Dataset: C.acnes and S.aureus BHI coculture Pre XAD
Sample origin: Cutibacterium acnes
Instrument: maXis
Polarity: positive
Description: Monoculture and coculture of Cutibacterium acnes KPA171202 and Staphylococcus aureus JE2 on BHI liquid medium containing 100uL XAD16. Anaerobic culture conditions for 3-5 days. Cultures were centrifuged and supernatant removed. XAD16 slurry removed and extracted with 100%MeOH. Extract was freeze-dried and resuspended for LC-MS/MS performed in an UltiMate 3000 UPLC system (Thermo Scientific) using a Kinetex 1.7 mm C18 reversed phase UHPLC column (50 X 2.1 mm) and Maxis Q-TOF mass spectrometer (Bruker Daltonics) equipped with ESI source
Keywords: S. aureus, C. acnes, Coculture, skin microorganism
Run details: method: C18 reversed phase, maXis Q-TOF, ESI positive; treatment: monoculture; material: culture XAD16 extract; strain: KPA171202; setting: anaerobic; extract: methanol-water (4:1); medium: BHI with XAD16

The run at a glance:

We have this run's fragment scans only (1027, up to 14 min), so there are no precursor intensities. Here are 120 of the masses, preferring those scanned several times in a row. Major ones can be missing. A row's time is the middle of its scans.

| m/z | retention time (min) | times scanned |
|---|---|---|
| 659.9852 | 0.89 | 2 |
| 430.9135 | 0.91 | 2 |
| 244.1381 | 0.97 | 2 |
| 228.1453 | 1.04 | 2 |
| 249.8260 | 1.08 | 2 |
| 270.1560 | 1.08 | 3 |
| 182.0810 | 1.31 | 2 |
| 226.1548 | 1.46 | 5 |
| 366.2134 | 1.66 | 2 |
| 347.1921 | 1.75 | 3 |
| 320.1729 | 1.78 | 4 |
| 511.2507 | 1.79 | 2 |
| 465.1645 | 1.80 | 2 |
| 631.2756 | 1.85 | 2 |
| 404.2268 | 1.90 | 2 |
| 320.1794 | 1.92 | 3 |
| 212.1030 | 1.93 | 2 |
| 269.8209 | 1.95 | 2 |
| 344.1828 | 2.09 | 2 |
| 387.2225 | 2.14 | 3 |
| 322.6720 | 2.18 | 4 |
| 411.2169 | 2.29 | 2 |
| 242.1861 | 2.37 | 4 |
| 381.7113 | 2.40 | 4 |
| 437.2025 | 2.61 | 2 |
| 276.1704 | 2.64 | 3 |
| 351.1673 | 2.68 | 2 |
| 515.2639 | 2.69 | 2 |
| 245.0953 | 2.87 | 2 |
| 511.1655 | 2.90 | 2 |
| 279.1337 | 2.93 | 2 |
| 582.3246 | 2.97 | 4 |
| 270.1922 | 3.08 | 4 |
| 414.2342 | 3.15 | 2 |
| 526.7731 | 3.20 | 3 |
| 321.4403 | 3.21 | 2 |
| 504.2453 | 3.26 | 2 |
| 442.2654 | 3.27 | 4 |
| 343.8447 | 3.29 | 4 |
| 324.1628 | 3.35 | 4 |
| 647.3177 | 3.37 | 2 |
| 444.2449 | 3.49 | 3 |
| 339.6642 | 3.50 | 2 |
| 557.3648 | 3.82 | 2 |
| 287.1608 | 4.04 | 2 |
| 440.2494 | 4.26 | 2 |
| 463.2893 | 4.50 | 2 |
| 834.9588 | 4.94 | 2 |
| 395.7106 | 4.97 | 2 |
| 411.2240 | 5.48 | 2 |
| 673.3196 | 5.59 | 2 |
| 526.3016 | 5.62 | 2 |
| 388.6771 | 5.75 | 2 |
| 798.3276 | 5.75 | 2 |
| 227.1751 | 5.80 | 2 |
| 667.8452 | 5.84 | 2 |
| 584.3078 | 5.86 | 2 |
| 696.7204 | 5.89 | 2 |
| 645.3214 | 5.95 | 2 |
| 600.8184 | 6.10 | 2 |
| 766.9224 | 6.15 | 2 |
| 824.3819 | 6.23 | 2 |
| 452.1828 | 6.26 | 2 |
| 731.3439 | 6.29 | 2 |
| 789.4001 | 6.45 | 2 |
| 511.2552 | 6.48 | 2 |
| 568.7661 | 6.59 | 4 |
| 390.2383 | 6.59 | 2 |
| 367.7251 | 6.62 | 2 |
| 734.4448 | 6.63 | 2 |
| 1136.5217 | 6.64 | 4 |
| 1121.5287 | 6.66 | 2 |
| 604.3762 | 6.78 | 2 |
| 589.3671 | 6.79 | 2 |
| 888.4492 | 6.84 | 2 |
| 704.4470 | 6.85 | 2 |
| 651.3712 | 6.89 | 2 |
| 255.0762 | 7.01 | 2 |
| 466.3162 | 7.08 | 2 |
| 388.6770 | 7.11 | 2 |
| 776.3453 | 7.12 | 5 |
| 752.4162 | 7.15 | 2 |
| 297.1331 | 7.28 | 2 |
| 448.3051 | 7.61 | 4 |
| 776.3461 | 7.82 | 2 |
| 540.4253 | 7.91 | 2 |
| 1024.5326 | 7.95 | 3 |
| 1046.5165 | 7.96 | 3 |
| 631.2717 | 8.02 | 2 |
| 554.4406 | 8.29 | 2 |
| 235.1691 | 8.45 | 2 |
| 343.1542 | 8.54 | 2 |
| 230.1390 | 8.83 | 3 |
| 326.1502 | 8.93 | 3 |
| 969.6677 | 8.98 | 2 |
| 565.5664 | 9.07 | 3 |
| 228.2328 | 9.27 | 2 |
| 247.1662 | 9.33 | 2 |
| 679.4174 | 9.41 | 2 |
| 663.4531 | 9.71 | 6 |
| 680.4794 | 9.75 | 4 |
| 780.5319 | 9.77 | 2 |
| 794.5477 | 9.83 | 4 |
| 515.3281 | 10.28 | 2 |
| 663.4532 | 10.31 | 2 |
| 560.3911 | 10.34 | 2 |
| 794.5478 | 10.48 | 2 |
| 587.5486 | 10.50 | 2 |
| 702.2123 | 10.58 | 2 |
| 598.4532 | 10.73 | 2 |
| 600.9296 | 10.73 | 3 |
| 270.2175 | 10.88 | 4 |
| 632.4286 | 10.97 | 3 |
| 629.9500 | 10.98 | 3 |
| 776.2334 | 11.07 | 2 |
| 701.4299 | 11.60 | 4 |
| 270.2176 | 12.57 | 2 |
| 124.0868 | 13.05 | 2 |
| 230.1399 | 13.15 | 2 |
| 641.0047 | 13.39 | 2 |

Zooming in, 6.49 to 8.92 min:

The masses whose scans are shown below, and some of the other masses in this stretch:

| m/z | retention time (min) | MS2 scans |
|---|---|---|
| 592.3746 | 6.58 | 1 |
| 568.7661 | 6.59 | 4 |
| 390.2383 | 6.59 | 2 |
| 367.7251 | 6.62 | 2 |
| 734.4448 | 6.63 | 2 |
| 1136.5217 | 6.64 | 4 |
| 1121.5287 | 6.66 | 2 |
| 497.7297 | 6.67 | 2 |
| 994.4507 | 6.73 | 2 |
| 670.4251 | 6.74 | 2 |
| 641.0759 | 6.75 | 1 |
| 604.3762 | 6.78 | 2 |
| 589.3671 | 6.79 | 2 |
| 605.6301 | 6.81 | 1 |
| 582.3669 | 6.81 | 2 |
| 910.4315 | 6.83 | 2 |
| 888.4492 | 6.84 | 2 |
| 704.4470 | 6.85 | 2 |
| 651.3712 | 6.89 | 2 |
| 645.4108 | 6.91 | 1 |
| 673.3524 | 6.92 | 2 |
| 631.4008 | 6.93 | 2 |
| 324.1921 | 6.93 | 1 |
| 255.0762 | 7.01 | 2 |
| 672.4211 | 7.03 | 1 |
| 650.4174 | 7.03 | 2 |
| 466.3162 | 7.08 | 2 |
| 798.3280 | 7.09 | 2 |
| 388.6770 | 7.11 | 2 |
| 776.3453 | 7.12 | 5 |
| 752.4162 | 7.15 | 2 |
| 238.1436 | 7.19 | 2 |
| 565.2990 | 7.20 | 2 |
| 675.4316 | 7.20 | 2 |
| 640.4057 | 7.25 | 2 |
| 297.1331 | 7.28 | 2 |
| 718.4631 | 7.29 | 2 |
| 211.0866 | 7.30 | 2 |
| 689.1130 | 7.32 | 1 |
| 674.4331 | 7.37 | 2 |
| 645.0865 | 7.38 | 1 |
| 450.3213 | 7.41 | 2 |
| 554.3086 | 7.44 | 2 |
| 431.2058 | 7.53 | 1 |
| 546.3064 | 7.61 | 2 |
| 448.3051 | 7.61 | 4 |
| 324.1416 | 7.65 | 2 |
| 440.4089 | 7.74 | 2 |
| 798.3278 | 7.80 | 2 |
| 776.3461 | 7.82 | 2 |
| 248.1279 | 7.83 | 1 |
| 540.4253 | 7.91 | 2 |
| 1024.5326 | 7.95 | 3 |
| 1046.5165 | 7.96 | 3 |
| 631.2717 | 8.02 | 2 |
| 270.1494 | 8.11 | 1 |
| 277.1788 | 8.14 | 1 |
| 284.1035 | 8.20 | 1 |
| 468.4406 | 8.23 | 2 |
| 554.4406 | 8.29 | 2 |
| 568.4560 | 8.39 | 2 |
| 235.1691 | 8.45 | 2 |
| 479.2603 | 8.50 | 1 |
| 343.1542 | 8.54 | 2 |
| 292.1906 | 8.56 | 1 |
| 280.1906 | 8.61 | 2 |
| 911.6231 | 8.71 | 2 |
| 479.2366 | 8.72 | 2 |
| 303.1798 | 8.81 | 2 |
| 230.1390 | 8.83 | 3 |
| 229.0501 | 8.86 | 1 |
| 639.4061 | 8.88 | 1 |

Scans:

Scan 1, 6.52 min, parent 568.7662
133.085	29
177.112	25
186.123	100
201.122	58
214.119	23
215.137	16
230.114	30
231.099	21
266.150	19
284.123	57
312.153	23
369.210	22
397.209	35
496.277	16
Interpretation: Unknown.

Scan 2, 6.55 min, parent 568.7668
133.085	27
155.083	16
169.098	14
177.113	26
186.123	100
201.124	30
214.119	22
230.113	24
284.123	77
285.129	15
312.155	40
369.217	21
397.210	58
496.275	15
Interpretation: No confident match or formula.

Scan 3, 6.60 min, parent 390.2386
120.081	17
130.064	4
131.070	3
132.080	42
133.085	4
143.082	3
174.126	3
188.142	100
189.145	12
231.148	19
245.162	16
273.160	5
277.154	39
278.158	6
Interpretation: Best ion formula, uncertain: C21H32N3O4+.
Peaks:
277.154 = C15H21N2O3+
273.160 = C16H21N2O2+
120.081 = C8H10N+

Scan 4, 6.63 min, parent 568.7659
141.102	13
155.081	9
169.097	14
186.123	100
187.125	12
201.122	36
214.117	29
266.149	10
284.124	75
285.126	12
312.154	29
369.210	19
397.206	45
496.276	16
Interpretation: Small ions: 169.097 C8H13N2O2+, 155.081 C7H11N2O2+.

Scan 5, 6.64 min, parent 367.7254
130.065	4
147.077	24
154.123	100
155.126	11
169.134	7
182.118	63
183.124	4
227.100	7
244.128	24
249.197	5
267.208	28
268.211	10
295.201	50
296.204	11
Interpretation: Small ions: 154.123 C9H16NO+, 147.077 C5H11N2O3+.

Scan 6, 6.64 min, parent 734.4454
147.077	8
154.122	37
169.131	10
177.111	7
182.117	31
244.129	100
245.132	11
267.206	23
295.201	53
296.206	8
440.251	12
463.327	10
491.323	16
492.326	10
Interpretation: C36H60N7O9+; most likely C36H59N7O9 as [M+H]+. No structure assigned.
Peaks:
440.251 = C20H34N5O6+
295.201 = C16H27N2O3+
267.206 = C15H27N2O2+
244.129 = C10H18N3O4+
182.117 = C10H16NO2+
147.077 = C5H11N2O3+

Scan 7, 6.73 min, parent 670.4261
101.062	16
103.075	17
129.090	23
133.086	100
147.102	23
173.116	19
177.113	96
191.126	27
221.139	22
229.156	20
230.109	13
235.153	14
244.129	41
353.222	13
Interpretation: Small ions: 147.102 C7H15O3+, 133.086 C6H13O3+, 103.075 C5H11O2+. Commonly read as 133.086 (polyethylene glycol unit), though other structures fit. Ranked ion formulas (unconfirmed): C34H60N3O10+ 0.21.

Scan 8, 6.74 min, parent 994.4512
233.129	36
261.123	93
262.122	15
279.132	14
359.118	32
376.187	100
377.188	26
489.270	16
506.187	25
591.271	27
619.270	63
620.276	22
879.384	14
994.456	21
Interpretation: Best ion formula, uncertain: C47H64N9O15+.
Peaks:
994.456 = C47H64N9O15+ precursor
879.384 = C46H53N7O11+•
279.132 = C10H15N8O2+
261.123 = C14H17N2O3+
233.129 = C13H17N2O2+

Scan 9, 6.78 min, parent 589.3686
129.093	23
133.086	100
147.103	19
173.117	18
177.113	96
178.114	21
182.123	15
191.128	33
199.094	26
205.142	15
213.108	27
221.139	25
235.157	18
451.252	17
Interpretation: Small ions: 133.086 C6H13O3+. Commonly read as 133.086 (polyethylene glycol unit), though other structures fit.

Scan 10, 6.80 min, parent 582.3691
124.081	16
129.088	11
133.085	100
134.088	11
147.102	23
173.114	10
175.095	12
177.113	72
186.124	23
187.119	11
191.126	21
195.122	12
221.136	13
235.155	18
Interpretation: Small ions: 147.102 C7H15O3+.

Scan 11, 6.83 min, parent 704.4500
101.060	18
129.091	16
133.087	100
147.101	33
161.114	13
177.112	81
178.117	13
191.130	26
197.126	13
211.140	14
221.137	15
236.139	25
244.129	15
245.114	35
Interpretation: Small ions: 129.091 C7H13O2+, 101.060 C5H9O2+.

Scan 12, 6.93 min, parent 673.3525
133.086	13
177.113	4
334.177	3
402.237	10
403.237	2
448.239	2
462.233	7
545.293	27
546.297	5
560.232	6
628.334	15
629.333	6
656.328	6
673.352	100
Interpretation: C31H50N6NaO9+; most likely C31H50N6O9 as [M+Na]+. No structure assigned.
Peaks:
673.352 = C31H50N6NaO9+ precursor
656.328 = C31H47N5NaO9+ loss of NH3
628.334 = C30H47N5NaO8+ loss of CH3NO
560.232 = C24H35N5NaO9+
403.237 = C24H32N2NaO2+

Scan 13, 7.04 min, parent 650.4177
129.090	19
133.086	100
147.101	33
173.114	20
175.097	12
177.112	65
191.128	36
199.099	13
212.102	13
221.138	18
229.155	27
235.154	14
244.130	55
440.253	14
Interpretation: Small ions: 133.086 C6H13O3+. Commonly read as 133.086 (polyethylene glycol unit), though other structures fit.

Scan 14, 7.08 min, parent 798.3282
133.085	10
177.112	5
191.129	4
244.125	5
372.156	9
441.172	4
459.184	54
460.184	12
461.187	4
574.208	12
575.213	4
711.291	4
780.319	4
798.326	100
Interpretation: C35H49N7NaO13+; most likely C35H49N7O13 as [M+Na]+. No structure assigned. Likely class: Polypeptides. Another ion of the same compound would help confirm this.
Peaks:
798.326 = C35H49N7NaO13+ precursor
780.319 = C35H47N7NaO12+ loss of H2O
244.125 = C5H18N5O6+

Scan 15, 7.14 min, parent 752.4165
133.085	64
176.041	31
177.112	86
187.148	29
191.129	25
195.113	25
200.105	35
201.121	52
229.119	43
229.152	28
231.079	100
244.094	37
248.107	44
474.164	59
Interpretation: No annotation.

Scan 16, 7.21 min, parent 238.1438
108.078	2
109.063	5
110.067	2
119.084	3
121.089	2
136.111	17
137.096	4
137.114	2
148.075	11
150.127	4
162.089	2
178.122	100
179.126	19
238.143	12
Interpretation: C13H20NO3+; most likely C13H19NO3 as [M+H]+. No structure assigned.
Peaks:
238.143 = C13H20NO3+ precursor
178.122 = C11H16NO+ loss of C2H4O2
150.127 = C10H16N+ loss of C3H4O3
148.075 = C9H10NO+ loss of C4H10O2
137.096 = C9H13O+
136.111 = C9H14N+

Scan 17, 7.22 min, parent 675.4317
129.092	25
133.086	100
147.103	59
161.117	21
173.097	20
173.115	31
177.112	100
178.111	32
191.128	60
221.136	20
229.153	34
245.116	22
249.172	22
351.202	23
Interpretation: Small ions: 161.117 C8H17O3+, 133.086 C6H13O3+. Commonly read as 133.086 (polyethylene glycol unit), though other structures fit.

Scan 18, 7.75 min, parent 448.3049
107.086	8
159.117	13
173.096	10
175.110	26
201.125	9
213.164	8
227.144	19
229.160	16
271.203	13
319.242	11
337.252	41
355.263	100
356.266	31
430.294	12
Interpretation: C26H42NO5+; most likely C26H41NO5 as [M+H]+. No structure assigned. Likely class: Steroids and steroid derivatives.
Structure candidates for C26H41NO5 [M+H]+, most likely first:
0.11 7-oxo-glycolithocholate, CC(CCC(=O)NCC(=O)O)C1CCC2C3C(=O)CC4CC(O)CCC4(C)C3CCC12C
0.06 CC(CCC(=O)NCC(=O)O)C1CCC2C3CC(=O)C4CC(O)CCC4(C)C3CCC12C (in silico)
0.83 not listed
Peaks:
430.294 = C26H40NO4+ loss of H2O
355.263 = C24H35O2+ loss of C2H7NO3
337.252 = C24H33O+
319.242 = C24H31+
229.160 = C16H21O+
213.164 = C16H21+
173.096 = C12H13O+
159.117 = C12H15+
107.086 = C8H11+

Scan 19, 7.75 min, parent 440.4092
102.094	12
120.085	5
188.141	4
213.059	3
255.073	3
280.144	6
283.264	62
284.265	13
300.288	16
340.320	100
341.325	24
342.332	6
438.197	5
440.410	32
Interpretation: C27H54NO3+; most likely C27H53NO3 as [M+H]+. No structure assigned. A better scan would help confirm this.
Structure candidates for C27H53NO3 [M+H]+, most likely first:
0.18 CCCCCCCCCCCCCCCC(=O)OCCN1C(C)(C)CC(O)CC1(C)C (in silico)
0.82 not listed
Peaks:
440.410 = C27H54NO3+ precursor
340.320 = C21H42NO2+
283.264 = C18H35O2+

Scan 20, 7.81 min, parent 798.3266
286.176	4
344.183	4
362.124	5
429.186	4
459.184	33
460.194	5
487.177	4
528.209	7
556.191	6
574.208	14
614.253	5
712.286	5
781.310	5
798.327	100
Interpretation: C35H49N7NaO13+; most likely C35H49N7O13 as [M+Na]+. No structure assigned. Likely class: Polypeptides. Another ion of the same compound would help confirm this.

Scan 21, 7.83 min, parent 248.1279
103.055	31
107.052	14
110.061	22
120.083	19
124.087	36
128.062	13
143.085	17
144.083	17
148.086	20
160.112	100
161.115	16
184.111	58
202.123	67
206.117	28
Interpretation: Best ion formula, uncertain: C14H18NO3+. This spectrum alone may not be enough to confirm it.
Peaks:
206.117 = C12H16NO2+ loss of C2H2O
202.123 = C13H16NO+ loss of CH2O2
160.112 = C11H14N+ loss of C3H4O3
128.062 = C10H8+•
103.055 = C8H7+

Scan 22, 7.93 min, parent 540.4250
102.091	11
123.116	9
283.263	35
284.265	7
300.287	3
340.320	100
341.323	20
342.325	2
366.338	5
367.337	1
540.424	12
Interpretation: C31H58NO6+; most likely C31H57NO6 as [M+H]+. No structure assigned. Likely class: Fatty Acyls.
Structure candidates for C31H57NO6 [M+H]+, most likely first:
0.23 CCCCCCCCCCCCCCCC(=O)OCCN1C(C)(C)CC(OC(=O)CCC(=O)O)CC1(C)C (in silico)
0.77 not listed
Peaks:
540.424 = C31H58NO6+ precursor
366.338 = C23H44NO2+
340.320 = C21H42NO2+
283.263 = C18H35O2+
102.091 = C5H12NO+

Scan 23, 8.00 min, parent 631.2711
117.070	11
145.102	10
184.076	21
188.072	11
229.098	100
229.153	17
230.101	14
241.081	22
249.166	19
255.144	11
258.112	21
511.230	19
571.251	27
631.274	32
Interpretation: Mass differences fit C2H4O2 to 571.251. Small ions: 145.102 C11H13+, 117.070 C9H9+.

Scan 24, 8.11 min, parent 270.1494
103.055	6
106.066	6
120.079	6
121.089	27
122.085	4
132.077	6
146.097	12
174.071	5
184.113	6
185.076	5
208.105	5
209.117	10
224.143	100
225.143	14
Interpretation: C17H20NO2+; most likely C17H19NO2 as [M+H]+. No structure assigned. A better scan would help confirm this.
Peaks:
224.143 = C16H18N+ loss of CH2O2
184.113 = C13H14N+ loss of C4H6O2
146.097 = C10H12N+
121.089 = C8H11N+•
106.066 = C7H8N+
103.055 = C8H7+

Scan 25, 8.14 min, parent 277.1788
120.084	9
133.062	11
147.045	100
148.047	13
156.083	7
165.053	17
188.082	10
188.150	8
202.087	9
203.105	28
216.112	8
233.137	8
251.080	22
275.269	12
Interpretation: C17H25O3+; most likely C17H24O3 as [M+H]+. No structure assigned.

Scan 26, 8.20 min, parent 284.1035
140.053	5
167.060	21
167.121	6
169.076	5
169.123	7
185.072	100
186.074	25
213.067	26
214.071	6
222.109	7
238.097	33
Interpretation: Best ion formula, uncertain: C15H14N3O3+. A better scan would help confirm this.

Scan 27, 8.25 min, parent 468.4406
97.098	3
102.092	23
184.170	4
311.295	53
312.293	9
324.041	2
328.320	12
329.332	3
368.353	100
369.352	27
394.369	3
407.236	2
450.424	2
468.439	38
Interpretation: Tentatively CCCCCCCCCCCCCCCCCC(=O)OCCN1C(C)(C)CC(O)CC1(C)C or a related isomer (C29H57NO3, [M+H]+). Likely class: Fatty Acyls.
Peaks:
468.439 = C29H58NO3+ precursor
369.352 = C27H45+
368.353 = C23H46NO2+
328.320 = C20H42NO2+
311.295 = C20H39O2+
102.092 = C5H12NO+

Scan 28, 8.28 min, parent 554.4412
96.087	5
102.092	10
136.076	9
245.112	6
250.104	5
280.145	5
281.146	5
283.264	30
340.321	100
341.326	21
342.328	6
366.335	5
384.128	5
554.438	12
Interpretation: Composition C32H60NO6+; not identified further. Likely class: Fatty Acyls. A better scan would help confirm this.
Peaks:
554.438 = C32H60NO6+ precursor
340.321 = C21H42NO2+
283.264 = C18H35O2+
136.076 = C8H10NO+
102.092 = C5H12NO+

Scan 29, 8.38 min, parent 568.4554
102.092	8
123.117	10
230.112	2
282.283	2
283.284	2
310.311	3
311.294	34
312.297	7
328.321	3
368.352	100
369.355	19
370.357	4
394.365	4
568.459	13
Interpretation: C33H62NO6+; most likely C33H61NO6 as [M+H]+. No structure assigned.
Structure candidates for C33H61NO6 [M+H]+, most likely first:
0.21 CCCCCCCCCCCCCCCCCC(=O)OCCN1C(C)(C)CC(OC(=O)CCC(=O)O)CC1(C)C (in silico)
0.79 not listed
Peaks:
568.459 = C33H62NO6+ precursor
368.352 = C23H46NO2+
311.294 = C20H39O2+
123.117 = C9H15+
102.092 = C5H12NO+

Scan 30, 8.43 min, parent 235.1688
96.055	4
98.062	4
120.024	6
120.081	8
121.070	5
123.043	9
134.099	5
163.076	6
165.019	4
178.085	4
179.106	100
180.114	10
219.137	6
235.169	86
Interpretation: [M+H]+ of C15H22O2, probably 3,5-Ditert-butyl-4-hydroxybenzaldehyde, CC(C)(C)c1cc(C=O)cc(C(C)(C)C)c1O. A better scan would help confirm this.
Structure candidates for C15H22O2 [M+H]+, most likely first:
0.74 3,5-Ditert-butyl-4-hydroxybenzaldehyde, CC(C)(C)c1cc(C=O)cc(C(C)(C)C)c1O
0.11 3,5-Di-tert-butylsalicylaldehyde, CC(C)(C)c1cc(C=O)c(O)c(C(C)(C)C)c1
0.15 not listed
Peaks:
235.169 = C15H23O2+ precursor
180.114 = C11H16O2+•
179.106 = C11H15O2+ (*c1cc(C=O)cc(C(C)(C)C)c1O)
163.076 = C10H11O2+ loss of C5H12
123.043 = C7H7O2+

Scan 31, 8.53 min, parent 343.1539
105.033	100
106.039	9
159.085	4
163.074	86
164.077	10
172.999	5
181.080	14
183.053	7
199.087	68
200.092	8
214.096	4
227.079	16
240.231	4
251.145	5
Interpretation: Composition C20H23O5+; not identified further. A better scan would help confirm this. Some main peaks are unassigned, so the spectrum may be mixed.

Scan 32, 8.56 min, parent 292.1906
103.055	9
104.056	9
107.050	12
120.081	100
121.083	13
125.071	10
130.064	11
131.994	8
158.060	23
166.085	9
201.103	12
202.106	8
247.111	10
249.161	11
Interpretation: C17H26NO3+; most likely C17H25NO3 as [M+H]+. No structure assigned. Likely class: Carboxylic acids and derivatives. A better scan would help confirm this.
Peaks:
158.060 = C10H8NO+
120.081 = C8H10N+
107.050 = C7H7O+
103.055 = C8H7+

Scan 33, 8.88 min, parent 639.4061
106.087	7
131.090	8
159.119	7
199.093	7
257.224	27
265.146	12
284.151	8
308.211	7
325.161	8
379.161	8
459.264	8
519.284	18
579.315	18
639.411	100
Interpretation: Small ions: 106.087 C4H12NO2+.

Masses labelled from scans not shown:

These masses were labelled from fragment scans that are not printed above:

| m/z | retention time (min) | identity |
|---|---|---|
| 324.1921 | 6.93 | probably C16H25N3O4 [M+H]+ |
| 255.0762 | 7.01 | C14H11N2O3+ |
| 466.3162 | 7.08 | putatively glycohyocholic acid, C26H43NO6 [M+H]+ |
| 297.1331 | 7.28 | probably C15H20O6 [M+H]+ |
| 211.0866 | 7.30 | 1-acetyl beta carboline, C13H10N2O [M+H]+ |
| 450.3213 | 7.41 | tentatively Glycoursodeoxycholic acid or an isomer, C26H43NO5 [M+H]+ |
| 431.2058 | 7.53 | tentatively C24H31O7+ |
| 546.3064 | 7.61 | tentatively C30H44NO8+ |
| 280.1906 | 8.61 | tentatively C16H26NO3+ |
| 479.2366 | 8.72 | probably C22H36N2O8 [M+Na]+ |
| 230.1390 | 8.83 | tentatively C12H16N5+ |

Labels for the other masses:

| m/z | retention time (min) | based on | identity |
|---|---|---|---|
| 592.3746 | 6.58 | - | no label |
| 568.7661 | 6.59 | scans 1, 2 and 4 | no label |
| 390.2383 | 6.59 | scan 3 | tentatively C21H32N3O4+ |
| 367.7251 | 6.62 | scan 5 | no label |
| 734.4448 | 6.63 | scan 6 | probably C36H59N7O9 [M+H]+ |
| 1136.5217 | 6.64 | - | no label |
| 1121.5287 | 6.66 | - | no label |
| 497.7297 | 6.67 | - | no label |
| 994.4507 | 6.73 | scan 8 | tentatively C47H64N9O15+ |
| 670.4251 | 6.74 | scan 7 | no label |
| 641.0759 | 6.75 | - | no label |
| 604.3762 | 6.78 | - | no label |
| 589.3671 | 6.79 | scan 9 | no label |
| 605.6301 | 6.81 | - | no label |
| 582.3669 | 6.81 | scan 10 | no label |
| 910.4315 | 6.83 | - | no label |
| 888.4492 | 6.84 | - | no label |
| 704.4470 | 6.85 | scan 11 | no label |
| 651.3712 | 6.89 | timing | probably [M+H]+ of the molecule that gives 673.3524 (C31H50N6O9) |
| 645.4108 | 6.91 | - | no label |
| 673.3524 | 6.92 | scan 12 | probably C31H50N6O9 [M+Na]+ |
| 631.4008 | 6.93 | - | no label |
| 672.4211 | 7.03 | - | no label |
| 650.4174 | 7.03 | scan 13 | no label |
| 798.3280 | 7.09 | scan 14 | probably C35H49N7O13 [M+Na]+ |
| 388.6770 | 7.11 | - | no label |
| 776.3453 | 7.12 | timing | probably [M+H]+ of the molecule that gives 798.3280 (C35H49N7O13) |
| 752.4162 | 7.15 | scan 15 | no label |
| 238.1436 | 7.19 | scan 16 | probably C13H19NO3 [M+H]+ |
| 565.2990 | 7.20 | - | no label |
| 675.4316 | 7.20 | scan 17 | no label |
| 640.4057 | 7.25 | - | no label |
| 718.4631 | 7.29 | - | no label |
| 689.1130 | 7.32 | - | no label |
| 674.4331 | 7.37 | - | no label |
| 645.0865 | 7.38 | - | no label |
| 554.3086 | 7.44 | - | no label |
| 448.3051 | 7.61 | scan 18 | probably C26H41NO5 [M+H]+ |
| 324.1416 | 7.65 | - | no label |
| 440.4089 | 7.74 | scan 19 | probably C27H53NO3 [M+H]+ |
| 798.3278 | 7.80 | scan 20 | probably C35H49N7O13 [M+Na]+ |
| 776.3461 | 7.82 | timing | probably [M+H]+ of the molecule that gives 798.3278 (C35H49N7O13) |
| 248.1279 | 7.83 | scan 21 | tentatively C14H18NO3+ |
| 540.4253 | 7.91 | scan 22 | probably C31H57NO6 [M+H]+ |
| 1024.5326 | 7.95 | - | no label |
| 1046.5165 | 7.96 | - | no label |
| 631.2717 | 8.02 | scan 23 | no label |
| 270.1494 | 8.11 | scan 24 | probably C17H19NO2 [M+H]+ |
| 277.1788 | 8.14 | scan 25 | probably C17H24O3 [M+H]+ |
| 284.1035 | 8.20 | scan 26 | tentatively C15H14N3O3+ |
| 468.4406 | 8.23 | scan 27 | tentatively CCCCCCCCCCCCCCCCCC(=O)OCCN1C(C)(C)CC(O)CC1(C)C or an isomer, C29H57NO3 [M+H]+, usually a lab contaminant |
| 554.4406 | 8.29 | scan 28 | probably C32H60NO6+ |
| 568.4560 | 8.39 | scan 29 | probably C33H61NO6 [M+H]+ |
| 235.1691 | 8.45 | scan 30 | likely 3,5-Ditert-butyl-4-hydroxybenzaldehyde, C15H22O2 [M+H]+, usually a lab contaminant |
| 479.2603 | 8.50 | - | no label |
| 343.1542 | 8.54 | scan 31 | probably C20H23O5+ (the spectrum may be mixed) |
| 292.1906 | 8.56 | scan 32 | probably C17H25NO3 [M+H]+ |
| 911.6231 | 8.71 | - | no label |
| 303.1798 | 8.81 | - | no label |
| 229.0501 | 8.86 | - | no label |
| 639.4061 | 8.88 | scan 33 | no label |

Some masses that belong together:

- At 6.92 min, 2 masses probably come from one molecule, C31H50N6O9: 673.3524 [M+Na]+ and 651.3712 [M+H]+.
- At 7.09 min, 2 masses probably come from one molecule, C35H49N7O13: 798.3280 [M+Na]+ and 776.3453 [M+H]+.
- At 7.80 min, 2 masses probably come from one molecule, C35H49N7O13: 798.3278 [M+Na]+ and 776.3461 [M+H]+.